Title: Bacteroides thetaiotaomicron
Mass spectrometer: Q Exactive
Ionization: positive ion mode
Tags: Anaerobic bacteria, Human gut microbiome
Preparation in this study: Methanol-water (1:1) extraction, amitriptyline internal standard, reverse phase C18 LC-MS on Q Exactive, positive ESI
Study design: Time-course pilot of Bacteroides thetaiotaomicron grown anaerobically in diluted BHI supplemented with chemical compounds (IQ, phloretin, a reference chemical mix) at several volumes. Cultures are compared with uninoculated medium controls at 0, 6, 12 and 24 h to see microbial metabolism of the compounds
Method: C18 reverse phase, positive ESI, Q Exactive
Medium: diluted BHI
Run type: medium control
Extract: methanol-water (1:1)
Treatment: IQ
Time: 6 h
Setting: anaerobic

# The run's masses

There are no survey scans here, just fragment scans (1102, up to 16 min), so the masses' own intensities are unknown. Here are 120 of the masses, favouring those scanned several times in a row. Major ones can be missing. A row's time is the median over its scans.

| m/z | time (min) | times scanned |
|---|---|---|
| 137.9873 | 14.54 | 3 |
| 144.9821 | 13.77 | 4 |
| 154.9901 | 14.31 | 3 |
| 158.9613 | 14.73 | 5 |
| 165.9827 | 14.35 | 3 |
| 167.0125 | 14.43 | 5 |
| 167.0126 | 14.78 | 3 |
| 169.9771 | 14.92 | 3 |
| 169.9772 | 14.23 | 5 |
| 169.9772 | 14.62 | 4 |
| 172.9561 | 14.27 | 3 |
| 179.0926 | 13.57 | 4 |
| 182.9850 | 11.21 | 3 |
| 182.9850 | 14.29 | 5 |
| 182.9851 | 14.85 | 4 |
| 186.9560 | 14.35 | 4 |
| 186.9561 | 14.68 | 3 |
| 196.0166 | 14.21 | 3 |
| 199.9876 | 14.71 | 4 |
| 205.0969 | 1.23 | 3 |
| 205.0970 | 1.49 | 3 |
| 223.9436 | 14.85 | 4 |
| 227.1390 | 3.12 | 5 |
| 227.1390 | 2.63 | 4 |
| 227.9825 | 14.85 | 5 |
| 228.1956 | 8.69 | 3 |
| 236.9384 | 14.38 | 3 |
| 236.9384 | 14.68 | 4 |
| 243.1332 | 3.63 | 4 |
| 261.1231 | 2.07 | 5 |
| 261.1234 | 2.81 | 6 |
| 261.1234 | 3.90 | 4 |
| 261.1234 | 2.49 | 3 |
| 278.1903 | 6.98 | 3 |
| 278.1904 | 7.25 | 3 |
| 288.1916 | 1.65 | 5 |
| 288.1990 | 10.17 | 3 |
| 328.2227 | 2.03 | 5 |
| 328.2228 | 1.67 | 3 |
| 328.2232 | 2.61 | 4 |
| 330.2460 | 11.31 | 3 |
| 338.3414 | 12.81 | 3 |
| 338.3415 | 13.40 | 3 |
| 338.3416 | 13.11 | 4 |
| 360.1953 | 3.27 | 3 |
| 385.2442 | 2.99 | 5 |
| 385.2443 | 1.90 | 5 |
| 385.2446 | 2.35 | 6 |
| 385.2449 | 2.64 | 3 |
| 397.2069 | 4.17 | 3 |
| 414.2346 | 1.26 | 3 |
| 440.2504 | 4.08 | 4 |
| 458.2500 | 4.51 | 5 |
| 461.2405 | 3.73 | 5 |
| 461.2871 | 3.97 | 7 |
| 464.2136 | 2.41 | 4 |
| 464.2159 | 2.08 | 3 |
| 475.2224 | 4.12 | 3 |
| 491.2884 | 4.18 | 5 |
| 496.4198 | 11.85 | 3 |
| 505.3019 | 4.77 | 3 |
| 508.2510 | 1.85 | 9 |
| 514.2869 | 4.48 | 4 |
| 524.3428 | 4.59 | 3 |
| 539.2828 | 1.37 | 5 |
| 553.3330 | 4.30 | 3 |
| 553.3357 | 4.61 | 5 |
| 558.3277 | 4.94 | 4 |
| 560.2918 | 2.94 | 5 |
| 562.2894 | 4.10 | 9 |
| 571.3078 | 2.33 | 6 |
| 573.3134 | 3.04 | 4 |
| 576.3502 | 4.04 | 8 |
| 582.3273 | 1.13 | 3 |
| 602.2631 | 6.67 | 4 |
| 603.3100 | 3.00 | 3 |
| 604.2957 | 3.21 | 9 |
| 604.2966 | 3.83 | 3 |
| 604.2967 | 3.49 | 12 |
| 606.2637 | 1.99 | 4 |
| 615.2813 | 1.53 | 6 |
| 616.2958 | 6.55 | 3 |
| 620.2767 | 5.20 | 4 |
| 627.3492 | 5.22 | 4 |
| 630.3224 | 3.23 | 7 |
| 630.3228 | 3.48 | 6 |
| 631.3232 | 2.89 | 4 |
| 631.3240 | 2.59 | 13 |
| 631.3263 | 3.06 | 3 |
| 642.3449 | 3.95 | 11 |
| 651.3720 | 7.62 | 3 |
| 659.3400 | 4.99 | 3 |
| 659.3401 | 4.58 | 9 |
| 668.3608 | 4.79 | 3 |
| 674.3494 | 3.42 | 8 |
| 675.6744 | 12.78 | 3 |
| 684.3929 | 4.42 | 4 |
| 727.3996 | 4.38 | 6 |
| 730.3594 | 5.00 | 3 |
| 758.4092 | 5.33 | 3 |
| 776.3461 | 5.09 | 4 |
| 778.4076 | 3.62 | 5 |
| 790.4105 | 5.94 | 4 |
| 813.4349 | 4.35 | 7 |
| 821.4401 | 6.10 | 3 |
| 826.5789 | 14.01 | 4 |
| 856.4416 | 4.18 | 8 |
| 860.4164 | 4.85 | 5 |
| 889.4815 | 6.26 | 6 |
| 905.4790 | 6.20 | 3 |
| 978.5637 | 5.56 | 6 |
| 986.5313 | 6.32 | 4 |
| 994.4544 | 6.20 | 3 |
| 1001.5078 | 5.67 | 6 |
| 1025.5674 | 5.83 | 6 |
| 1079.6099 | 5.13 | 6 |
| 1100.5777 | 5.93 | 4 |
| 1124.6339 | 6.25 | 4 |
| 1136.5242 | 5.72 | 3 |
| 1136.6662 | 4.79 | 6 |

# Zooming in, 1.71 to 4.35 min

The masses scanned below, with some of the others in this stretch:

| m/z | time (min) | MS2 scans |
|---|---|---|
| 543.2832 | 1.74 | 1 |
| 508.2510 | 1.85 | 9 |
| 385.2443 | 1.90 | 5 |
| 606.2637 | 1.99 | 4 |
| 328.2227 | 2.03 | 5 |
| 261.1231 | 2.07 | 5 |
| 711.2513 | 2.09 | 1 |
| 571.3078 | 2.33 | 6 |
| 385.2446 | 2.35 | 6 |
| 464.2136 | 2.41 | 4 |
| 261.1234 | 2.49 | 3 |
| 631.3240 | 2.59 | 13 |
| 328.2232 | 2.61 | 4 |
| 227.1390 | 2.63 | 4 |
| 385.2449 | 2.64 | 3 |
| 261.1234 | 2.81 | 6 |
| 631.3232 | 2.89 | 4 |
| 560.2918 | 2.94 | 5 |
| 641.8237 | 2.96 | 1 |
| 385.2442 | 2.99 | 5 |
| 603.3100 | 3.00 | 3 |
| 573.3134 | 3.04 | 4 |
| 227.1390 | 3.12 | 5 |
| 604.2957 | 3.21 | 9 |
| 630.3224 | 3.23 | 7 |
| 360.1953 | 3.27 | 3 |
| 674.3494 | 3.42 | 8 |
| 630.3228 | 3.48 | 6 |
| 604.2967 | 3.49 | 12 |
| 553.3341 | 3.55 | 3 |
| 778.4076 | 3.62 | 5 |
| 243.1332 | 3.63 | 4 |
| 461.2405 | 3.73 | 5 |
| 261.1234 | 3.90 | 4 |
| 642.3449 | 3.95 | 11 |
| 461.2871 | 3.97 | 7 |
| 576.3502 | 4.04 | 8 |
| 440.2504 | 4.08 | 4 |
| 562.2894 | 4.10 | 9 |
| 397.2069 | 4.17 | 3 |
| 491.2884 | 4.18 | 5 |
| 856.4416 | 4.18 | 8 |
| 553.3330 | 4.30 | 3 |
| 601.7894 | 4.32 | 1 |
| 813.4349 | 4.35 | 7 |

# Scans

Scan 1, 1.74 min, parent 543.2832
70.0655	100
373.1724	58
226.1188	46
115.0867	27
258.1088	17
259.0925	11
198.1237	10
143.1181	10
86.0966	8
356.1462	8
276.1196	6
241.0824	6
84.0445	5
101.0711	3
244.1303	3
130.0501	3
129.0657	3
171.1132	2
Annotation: Fragments with one fitting formula: 143.1181 C7H15N2O+, 115.0867 C5H11N2O+, 86.0966 C5H12N+, 84.0445 C4H6NO+, 70.0655 C4H8N+. Commonly read as 70.0655 (proline immonium), though other structures fit. No confident formula. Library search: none.

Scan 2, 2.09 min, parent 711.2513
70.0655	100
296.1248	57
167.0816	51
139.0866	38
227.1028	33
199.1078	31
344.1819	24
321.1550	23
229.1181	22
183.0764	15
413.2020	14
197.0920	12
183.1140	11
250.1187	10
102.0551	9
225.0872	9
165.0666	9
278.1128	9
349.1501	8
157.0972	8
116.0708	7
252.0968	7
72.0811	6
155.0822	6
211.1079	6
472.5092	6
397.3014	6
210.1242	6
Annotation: Fragments with one fitting formula: 116.0708 C5H10NO2+, 102.0551 C4H8NO2+, 72.0811 C4H10N+, 70.0655 C4H8N+. Commonly read as 70.0655 (proline immonium), though other structures fit. No confident formula. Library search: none.

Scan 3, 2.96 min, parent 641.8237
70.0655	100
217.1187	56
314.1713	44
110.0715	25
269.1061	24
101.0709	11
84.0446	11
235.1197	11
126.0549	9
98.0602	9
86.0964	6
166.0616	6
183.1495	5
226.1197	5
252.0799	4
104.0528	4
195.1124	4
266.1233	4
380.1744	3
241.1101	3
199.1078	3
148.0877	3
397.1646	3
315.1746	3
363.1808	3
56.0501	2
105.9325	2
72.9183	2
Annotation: Fragments with one fitting formula: 101.0709 C4H9N2O+, 86.0964 C5H12N+, 84.0446 C4H6NO+, 70.0655 C4H8N+. Commonly read as 70.0655 (proline immonium), though other structures fit. No confident formula. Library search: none.

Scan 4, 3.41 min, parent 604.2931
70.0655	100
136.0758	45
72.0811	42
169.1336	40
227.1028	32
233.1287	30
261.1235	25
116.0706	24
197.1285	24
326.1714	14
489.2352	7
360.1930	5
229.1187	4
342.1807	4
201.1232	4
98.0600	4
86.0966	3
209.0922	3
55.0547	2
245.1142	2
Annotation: [M+H]+ of C29H41N5O9; a weak lead is beta-casochemotide-1, CC(C)C(NC(=O)C1CCCN1C(=O)C(N)Cc1ccc(O)cc1)C(=O)NC(CCC(=O)O)C(=O)N1CCCC1C(=O)O or something close to it. Class: Polypeptides. This scan alone may not settle the call.
Peaks: 70.0655 = C4H8N+; 72.0811 = C4H10N+; 116.0706 = C5H10NO2+; 136.0758 = C8H10NO+; 169.1336 = C9H17N2O+; 197.1285 = C10H17N2O2+; 201.1232 = C9H17N2O3+; 227.1028 = C10H15N2O4+; 229.1187 = C10H17N2O4+; 233.1287 = C13H17N2O2+; 261.1235 = C14H17N2O3+; 326.1714 = C15H24N3O5+; 342.1807 = C19H24N3O3+; 360.1930 = C19H26N3O4+; 489.2352 = C24H33N4O7+

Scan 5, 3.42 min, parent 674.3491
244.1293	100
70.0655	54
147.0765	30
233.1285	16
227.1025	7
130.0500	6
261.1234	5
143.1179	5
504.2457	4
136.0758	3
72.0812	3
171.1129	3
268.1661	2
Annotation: [M+H]+ of C32H47N7O9; a weak lead is CC(N)C(=O)NC(C(=O)N1CCCC1C(=O)NC(Cc1ccc(O)cc1)C(=O)N1CCCC1C(=O)NC(CCC(N)=O)C(=O)O)C(C)C or something close to it. Class: Carboxylic acids and derivatives.
Peaks: 70.0655 = C4H8N+; 130.0500 = C5H8NO3+; 143.1179 = C7H15N2O+; 147.0765 = C5H11N2O3+; 227.1025 = C10H15N2O4+; 233.1285 = C13H17N2O2+; 261.1234 = C14H17N2O3+

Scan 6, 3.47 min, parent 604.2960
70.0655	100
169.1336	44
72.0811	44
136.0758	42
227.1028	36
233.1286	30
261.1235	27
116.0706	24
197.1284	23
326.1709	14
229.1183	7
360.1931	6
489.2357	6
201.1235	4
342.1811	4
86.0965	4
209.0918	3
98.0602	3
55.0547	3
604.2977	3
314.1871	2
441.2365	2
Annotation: [M+H]+ of C29H41N5O9; probably beta-casochemotide-1, CC(C)C(NC(=O)C1CCCN1C(=O)C(N)Cc1ccc(O)cc1)C(=O)NC(CCC(=O)O)C(=O)N1CCCC1C(=O)O or a near isomer. Class: Polypeptides.
Peaks: 70.0655 = C4H8N+; 72.0811 = C4H10N+; 116.0706 = C5H10NO2+; 136.0758 = C8H10NO+; 169.1336 = C9H17N2O+; 197.1284 = C10H17N2O2+; 201.1235 = C9H17N2O3+; 227.1028 = C10H15N2O4+; 229.1183 = C10H17N2O4+; 233.1286 = C13H17N2O2+; 261.1235 = C14H17N2O3+; 326.1709 = C15H24N3O5+; 360.1931 = C19H26N3O4+; 489.2357 = C24H33N4O7+; 604.2977 = C29H42N5O9+ (precursor)

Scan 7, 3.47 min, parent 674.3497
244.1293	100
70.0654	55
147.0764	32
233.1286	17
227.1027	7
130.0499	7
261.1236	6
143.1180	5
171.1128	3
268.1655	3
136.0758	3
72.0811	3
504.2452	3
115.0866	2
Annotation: [M+H]+ of C32H47N7O9; a weak lead is CC(N)C(=O)NC(C(=O)N1CCCC1C(=O)NC(Cc1ccc(O)cc1)C(=O)N1CCCC1C(=O)NC(CCC(N)=O)C(=O)O)C(C)C or something close to it. Class: Carboxylic acids and derivatives.
Peaks: 70.0654 = C4H8N+; 130.0499 = C5H8NO3+; 143.1180 = C7H15N2O+; 147.0764 = C5H11N2O3+; 227.1027 = C10H15N2O4+; 233.1286 = C13H17N2O2+; 261.1236 = C14H17N2O3+

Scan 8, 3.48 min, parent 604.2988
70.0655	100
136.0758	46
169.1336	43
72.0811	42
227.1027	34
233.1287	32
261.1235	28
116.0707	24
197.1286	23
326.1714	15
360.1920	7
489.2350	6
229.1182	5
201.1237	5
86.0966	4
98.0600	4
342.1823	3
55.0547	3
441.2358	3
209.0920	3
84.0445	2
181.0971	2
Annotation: [M+H]+ of C29H41N5O9; probably beta-casochemotide-1, CC(C)C(NC(=O)C1CCCN1C(=O)C(N)Cc1ccc(O)cc1)C(=O)NC(CCC(=O)O)C(=O)N1CCCC1C(=O)O or a near isomer. Class: Polypeptides.
Peaks: 70.0655 = C4H8N+; 72.0811 = C4H10N+; 116.0707 = C5H10NO2+; 136.0758 = C8H10NO+; 169.1336 = C9H17N2O+; 197.1286 = C10H17N2O2+; 201.1237 = C9H17N2O3+; 227.1027 = C10H15N2O4+; 229.1182 = C10H17N2O4+; 233.1287 = C13H17N2O2+; 261.1235 = C14H17N2O3+; 326.1714 = C15H24N3O5+; 360.1920 = C19H26N3O4+; 489.2350 = C24H33N4O7+

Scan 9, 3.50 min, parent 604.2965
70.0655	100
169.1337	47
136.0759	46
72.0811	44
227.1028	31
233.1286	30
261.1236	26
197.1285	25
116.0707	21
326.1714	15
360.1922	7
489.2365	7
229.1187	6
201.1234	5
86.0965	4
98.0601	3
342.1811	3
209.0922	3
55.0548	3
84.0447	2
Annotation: [M+H]+ of C29H41N5O9; probably beta-casochemotide-1, CC(C)C(NC(=O)C1CCCN1C(=O)C(N)Cc1ccc(O)cc1)C(=O)NC(CCC(=O)O)C(=O)N1CCCC1C(=O)O or a near isomer. Class: Polypeptides.
Peaks: 70.0655 = C4H8N+; 72.0811 = C4H10N+; 116.0707 = C5H10NO2+; 136.0759 = C8H10NO+; 169.1337 = C9H17N2O+; 197.1285 = C10H17N2O2+; 201.1234 = C9H17N2O3+; 227.1028 = C10H15N2O4+; 229.1187 = C10H17N2O4+; 233.1286 = C13H17N2O2+; 261.1236 = C14H17N2O3+; 326.1714 = C15H24N3O5+; 360.1922 = C19H26N3O4+; 489.2365 = C24H33N4O7+

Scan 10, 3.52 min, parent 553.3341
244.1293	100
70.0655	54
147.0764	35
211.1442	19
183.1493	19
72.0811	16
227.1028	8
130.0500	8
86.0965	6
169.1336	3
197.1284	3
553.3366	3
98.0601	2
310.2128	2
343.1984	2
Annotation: [M+H]+ of C26H44N6O7; a weak lead is CC(C)CC(N)C(=O)N1CCCC1C(=O)NC(C(=O)N1CCCC1C(=O)NC(CCC(N)=O)C(=O)O)C(C)C or something close to it.
Peaks: 70.0655 = C4H8N+; 72.0811 = C4H10N+; 86.0965 = C5H12N+; 130.0500 = C5H8NO3+; 147.0764 = C5H11N2O3+; 183.1493 = C10H19N2O+; 211.1442 = C11H19N2O2+; 244.1293 = C10H18N3O4+; 553.3366 = C26H45N6O7+ (precursor)

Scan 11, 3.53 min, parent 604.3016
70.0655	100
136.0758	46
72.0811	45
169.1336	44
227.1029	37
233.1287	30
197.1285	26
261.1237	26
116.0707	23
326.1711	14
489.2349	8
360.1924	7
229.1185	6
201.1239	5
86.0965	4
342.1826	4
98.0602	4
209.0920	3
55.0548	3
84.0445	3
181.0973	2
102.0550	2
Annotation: [M+H]+ of C29H41N5O9; probably beta-casochemotide-1, CC(C)C(NC(=O)C1CCCN1C(=O)C(N)Cc1ccc(O)cc1)C(=O)NC(CCC(=O)O)C(=O)N1CCCC1C(=O)O or a near isomer. Class: Polypeptides.
Peaks: 70.0655 = C4H8N+; 72.0811 = C4H10N+; 86.0965 = C5H12N+; 116.0707 = C5H10NO2+; 136.0758 = C8H10NO+; 169.1336 = C9H17N2O+; 197.1285 = C10H17N2O2+; 201.1239 = C9H17N2O3+; 227.1029 = C10H15N2O4+; 229.1185 = C10H17N2O4+; 233.1287 = C13H17N2O2+; 261.1237 = C14H17N2O3+; 326.1711 = C15H24N3O5+; 360.1924 = C19H26N3O4+; 489.2349 = C24H33N4O7+

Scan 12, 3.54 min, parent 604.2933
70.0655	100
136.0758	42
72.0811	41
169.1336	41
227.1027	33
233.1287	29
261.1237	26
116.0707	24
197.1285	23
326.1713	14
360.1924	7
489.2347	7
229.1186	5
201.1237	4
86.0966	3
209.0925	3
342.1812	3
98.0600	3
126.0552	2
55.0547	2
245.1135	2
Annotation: [M+H]+ of C29H41N5O9; a weak lead is beta-casochemotide-1, CC(C)C(NC(=O)C1CCCN1C(=O)C(N)Cc1ccc(O)cc1)C(=O)NC(CCC(=O)O)C(=O)N1CCCC1C(=O)O or something close to it. Class: Polypeptides. This scan alone may not settle the call.
Peaks: 70.0655 = C4H8N+; 72.0811 = C4H10N+; 116.0707 = C5H10NO2+; 136.0758 = C8H10NO+; 169.1336 = C9H17N2O+; 197.1285 = C10H17N2O2+; 201.1237 = C9H17N2O3+; 227.1027 = C10H15N2O4+; 229.1186 = C10H17N2O4+; 233.1287 = C13H17N2O2+; 261.1237 = C14H17N2O3+; 326.1713 = C15H24N3O5+; 360.1924 = C19H26N3O4+; 489.2347 = C24H33N4O7+

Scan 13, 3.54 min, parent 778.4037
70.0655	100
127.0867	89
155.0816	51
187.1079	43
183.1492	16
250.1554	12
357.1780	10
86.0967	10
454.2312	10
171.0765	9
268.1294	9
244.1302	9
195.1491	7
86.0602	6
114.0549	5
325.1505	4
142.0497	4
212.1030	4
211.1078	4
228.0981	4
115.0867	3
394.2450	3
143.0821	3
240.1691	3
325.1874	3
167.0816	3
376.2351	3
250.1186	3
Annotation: C35H56N9O11+; most likely C35H55N9O11 as [M+H]+. No structure assigned. Class: Polypeptides.
Possible structures for C35H55N9O11 [M+H]+ (probability): CC(C)CC(NC(=O)C1CCCN1C(=O)CN)C(=O)NCC(=O)N1CCCC1C(=O)N1CC(O)CC1C(=O)NCC(=O)N1CCCC1C(=O)NC(C)C(=O)O (in silico) 11%; none of these 89%
Peaks: 70.0655 = C4H8N+; 86.0602 = C4H8NO+; 86.0967 = C5H12N+; 114.0549 = C5H8NO2+; 127.0867 = C6H11N2O+; 142.0497 = C6H8NO3+; 155.0816 = C7H11N2O2+; 171.0765 = C7H11N2O3+; 183.1492 = C10H19N2O+; 187.1079 = C8H15N2O3+; 195.1491 = C11H19N2O+; 212.1030 = C9H14N3O3+; 250.1554 = C13H20N3O2+

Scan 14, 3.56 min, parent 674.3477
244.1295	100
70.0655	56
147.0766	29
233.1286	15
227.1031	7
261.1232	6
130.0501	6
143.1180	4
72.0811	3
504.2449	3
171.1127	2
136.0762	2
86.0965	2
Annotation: [M+H]+ of C32H47N7O9; a weak lead is CC(N)C(=O)NC(C(=O)N1CCCC1C(=O)NC(Cc1ccc(O)cc1)C(=O)N1CCCC1C(=O)NC(CCC(N)=O)C(=O)O)C(C)C or something close to it. Class: Carboxylic acids and derivatives.
Peaks: 70.0655 = C4H8N+; 130.0501 = C5H8NO3+; 143.1180 = C7H15N2O+; 147.0766 = C5H11N2O3+; 233.1286 = C13H17N2O2+; 261.1232 = C14H17N2O3+

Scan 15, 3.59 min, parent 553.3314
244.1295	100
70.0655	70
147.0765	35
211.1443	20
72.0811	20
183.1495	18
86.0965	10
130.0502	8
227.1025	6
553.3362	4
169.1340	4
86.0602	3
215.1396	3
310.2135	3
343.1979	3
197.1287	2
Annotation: [M+H]+ of C26H44N6O7; a weak lead is CC(C)CC(N)C(=O)N1CCCC1C(=O)NC(C(=O)N1CCCC1C(=O)NC(CCC(N)=O)C(=O)O)C(C)C or something close to it.
Peaks: 70.0655 = C4H8N+; 72.0811 = C4H10N+; 86.0965 = C5H12N+; 130.0502 = C5H8NO3+; 147.0765 = C5H11N2O3+; 169.1340 = C9H17N2O+; 183.1495 = C10H19N2O+; 211.1443 = C11H19N2O2+; 227.1025 = C10H15N2O4+; 244.1295 = C10H18N3O4+; 553.3362 = C26H45N6O7+ (precursor)

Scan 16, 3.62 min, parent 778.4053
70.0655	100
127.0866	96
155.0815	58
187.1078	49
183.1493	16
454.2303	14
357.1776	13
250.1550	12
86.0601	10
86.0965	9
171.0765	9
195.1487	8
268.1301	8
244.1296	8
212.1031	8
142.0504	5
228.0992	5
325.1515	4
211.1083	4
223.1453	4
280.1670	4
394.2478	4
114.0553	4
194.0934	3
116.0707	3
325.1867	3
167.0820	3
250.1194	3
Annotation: C35H56N9O11+; most likely C35H55N9O11 as [M+H]+. No structure assigned. Class: Polypeptides.
Possible structures for C35H55N9O11 [M+H]+ (probability): CC(C)CC(NC(=O)C1CCCN1C(=O)CN)C(=O)NCC(=O)N1CCCC1C(=O)N1CC(O)CC1C(=O)NCC(=O)N1CCCC1C(=O)NC(C)C(=O)O (in silico) 11%; none of these 89%
Peaks: 70.0655 = C4H8N+; 86.0601 = C4H8NO+; 86.0965 = C5H12N+; 127.0866 = C6H11N2O+; 142.0504 = C6H8NO3+; 155.0815 = C7H11N2O2+; 171.0765 = C7H11N2O3+; 183.1493 = C10H19N2O+; 187.1078 = C8H15N2O3+; 195.1487 = C11H19N2O+; 211.1083 = C10H15N2O3+; 212.1031 = C9H14N3O3+; 223.1453 = C12H19N2O2+; 250.1550 = C13H20N3O2+

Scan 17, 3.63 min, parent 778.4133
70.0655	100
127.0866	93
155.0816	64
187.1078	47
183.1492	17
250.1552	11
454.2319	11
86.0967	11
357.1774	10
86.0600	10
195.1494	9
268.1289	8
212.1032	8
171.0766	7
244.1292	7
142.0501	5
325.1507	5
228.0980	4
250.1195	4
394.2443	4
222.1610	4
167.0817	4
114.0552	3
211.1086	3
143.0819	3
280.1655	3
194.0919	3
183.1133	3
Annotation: C35H56N9O11+; most likely C35H55N9O11 as [M+H]+. No structure assigned. Class: Polypeptides.
Possible structures for C35H55N9O11 [M+H]+ (probability): CC(C)CC(NC(=O)C1CCCN1C(=O)CN)C(=O)NCC(=O)N1CCCC1C(=O)N1CC(O)CC1C(=O)NCC(=O)N1CCCC1C(=O)NC(C)C(=O)O (in silico) 11%; none of these 89%
Peaks: 70.0655 = C4H8N+; 86.0600 = C4H8NO+; 86.0967 = C5H12N+; 127.0866 = C6H11N2O+; 142.0501 = C6H8NO3+; 155.0816 = C7H11N2O2+; 171.0766 = C7H11N2O3+; 183.1492 = C10H19N2O+; 187.1078 = C8H15N2O3+; 195.1494 = C11H19N2O+; 212.1032 = C9H14N3O3+; 250.1552 = C13H20N3O2+; 268.1289 = C12H18N3O4+

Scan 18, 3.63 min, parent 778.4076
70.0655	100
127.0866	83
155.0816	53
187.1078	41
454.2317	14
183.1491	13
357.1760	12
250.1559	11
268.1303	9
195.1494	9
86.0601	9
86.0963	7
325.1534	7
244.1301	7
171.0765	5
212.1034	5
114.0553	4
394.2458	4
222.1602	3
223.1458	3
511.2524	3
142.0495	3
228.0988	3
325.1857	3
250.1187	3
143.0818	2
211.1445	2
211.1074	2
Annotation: C35H56N9O11+; most likely C35H55N9O11 as [M+H]+. No structure assigned.
Possible structures for C35H55N9O11 [M+H]+ (probability): CC(C)CC(NC(=O)C1CCCN1C(=O)CN)C(=O)NCC(=O)N1CCCC1C(=O)N1CC(O)CC1C(=O)NCC(=O)N1CCCC1C(=O)NC(C)C(=O)O (in silico) 11%; none of these 89%
Peaks: 70.0655 = C4H8N+; 86.0601 = C4H8NO+; 86.0963 = C5H12N+; 114.0553 = C5H8NO2+; 127.0866 = C6H11N2O+; 155.0816 = C7H11N2O2+; 171.0765 = C7H11N2O3+; 183.1491 = C10H19N2O+; 187.1078 = C8H15N2O3+; 195.1494 = C11H19N2O+; 212.1034 = C9H14N3O3+; 250.1559 = C13H20N3O2+

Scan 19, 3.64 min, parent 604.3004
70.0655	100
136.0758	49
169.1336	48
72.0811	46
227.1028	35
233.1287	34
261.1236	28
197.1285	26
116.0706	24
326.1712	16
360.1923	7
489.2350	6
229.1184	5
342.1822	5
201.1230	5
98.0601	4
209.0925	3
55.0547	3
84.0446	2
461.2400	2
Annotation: [M+H]+ of C29H41N5O9; probably beta-casochemotide-1, CC(C)C(NC(=O)C1CCCN1C(=O)C(N)Cc1ccc(O)cc1)C(=O)NC(CCC(=O)O)C(=O)N1CCCC1C(=O)O or a near isomer. Class: Polypeptides.
Peaks: 70.0655 = C4H8N+; 72.0811 = C4H10N+; 116.0706 = C5H10NO2+; 136.0758 = C8H10NO+; 169.1336 = C9H17N2O+; 197.1285 = C10H17N2O2+; 201.1230 = C9H17N2O3+; 227.1028 = C10H15N2O4+; 229.1184 = C10H17N2O4+; 233.1287 = C13H17N2O2+; 261.1236 = C14H17N2O3+; 326.1712 = C15H24N3O5+; 342.1822 = C19H24N3O3+; 360.1923 = C19H26N3O4+; 489.2350 = C24H33N4O7+

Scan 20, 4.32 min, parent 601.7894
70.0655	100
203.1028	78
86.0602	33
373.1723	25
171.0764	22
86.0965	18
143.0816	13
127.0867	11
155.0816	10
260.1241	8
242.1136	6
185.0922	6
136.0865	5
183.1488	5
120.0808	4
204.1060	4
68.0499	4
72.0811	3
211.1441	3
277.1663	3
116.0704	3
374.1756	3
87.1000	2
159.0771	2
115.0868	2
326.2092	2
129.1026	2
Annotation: Fragments with one fitting formula: 171.0764 C7H11N2O3+, 143.0816 C6H11N2O2+, 86.0965 C5H12N+, 86.0602 C4H8NO+, 70.0655 C4H8N+. Commonly read as 86.0965 (leucine or isoleucine immonium), 70.0655 (proline immonium), though other structures fit. No confident formula. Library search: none.

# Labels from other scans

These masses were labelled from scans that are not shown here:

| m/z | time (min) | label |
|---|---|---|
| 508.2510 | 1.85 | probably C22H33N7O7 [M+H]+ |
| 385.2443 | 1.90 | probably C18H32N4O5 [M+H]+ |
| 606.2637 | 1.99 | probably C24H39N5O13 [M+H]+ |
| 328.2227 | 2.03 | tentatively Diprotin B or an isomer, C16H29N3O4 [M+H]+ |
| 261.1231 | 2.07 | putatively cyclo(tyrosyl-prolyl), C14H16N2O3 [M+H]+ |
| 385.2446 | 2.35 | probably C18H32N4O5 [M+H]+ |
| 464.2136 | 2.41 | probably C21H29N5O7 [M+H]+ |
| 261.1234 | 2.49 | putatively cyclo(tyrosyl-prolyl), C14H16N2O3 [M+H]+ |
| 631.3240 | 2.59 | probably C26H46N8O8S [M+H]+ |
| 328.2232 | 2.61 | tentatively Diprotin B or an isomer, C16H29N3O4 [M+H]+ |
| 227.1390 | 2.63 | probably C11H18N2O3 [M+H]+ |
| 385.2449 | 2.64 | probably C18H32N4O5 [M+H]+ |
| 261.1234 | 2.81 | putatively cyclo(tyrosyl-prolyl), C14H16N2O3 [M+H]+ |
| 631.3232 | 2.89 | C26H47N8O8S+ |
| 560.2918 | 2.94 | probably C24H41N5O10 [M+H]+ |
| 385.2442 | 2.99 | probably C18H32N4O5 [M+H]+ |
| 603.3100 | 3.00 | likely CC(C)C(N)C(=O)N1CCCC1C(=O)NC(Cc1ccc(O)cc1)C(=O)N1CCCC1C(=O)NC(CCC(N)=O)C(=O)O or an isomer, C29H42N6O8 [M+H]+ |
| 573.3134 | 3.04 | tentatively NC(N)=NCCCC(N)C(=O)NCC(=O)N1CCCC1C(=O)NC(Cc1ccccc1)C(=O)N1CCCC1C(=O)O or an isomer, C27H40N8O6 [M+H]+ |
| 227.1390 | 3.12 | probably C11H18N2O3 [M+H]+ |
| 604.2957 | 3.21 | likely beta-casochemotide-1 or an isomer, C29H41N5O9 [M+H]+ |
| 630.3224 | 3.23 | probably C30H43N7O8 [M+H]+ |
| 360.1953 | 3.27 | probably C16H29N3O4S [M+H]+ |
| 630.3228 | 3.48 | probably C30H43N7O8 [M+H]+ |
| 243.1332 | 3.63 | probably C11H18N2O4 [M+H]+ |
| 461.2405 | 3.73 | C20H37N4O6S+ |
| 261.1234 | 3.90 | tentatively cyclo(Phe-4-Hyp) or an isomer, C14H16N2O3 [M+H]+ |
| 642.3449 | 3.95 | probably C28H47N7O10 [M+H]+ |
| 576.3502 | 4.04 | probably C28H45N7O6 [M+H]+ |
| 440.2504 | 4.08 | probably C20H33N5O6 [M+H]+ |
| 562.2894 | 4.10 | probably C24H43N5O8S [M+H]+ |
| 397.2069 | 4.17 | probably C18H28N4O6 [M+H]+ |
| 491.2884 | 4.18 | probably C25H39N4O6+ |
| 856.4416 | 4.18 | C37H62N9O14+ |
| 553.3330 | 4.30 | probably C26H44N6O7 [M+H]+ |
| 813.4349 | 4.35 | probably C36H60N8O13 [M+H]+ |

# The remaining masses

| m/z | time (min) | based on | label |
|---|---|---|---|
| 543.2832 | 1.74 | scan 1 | unknown |
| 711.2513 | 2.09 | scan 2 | unknown |
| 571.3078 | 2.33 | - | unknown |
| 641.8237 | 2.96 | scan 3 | unknown |
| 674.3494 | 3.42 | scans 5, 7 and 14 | tentatively CC(N)C(=O)NC(C(=O)N1CCCC1C(=O)NC(Cc1ccc(O)cc1)C(=O)N1CCCC1C(=O)NC(CCC(N)=O)C(=O)O)C(C)C or an isomer, C32H47N7O9 [M+H]+ |
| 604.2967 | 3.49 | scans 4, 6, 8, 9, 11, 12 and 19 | likely beta-casochemotide-1 or an isomer, C29H41N5O9 [M+H]+ |
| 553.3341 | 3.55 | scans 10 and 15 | tentatively CC(C)CC(N)C(=O)N1CCCC1C(=O)NC(C(=O)N1CCCC1C(=O)NC(CCC(N)=O)C(=O)O)C(C)C or an isomer, C26H44N6O7 [M+H]+ |
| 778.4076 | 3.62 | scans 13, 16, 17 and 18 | probably C35H55N9O11 [M+H]+ |
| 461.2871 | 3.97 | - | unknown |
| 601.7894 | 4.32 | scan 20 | unknown |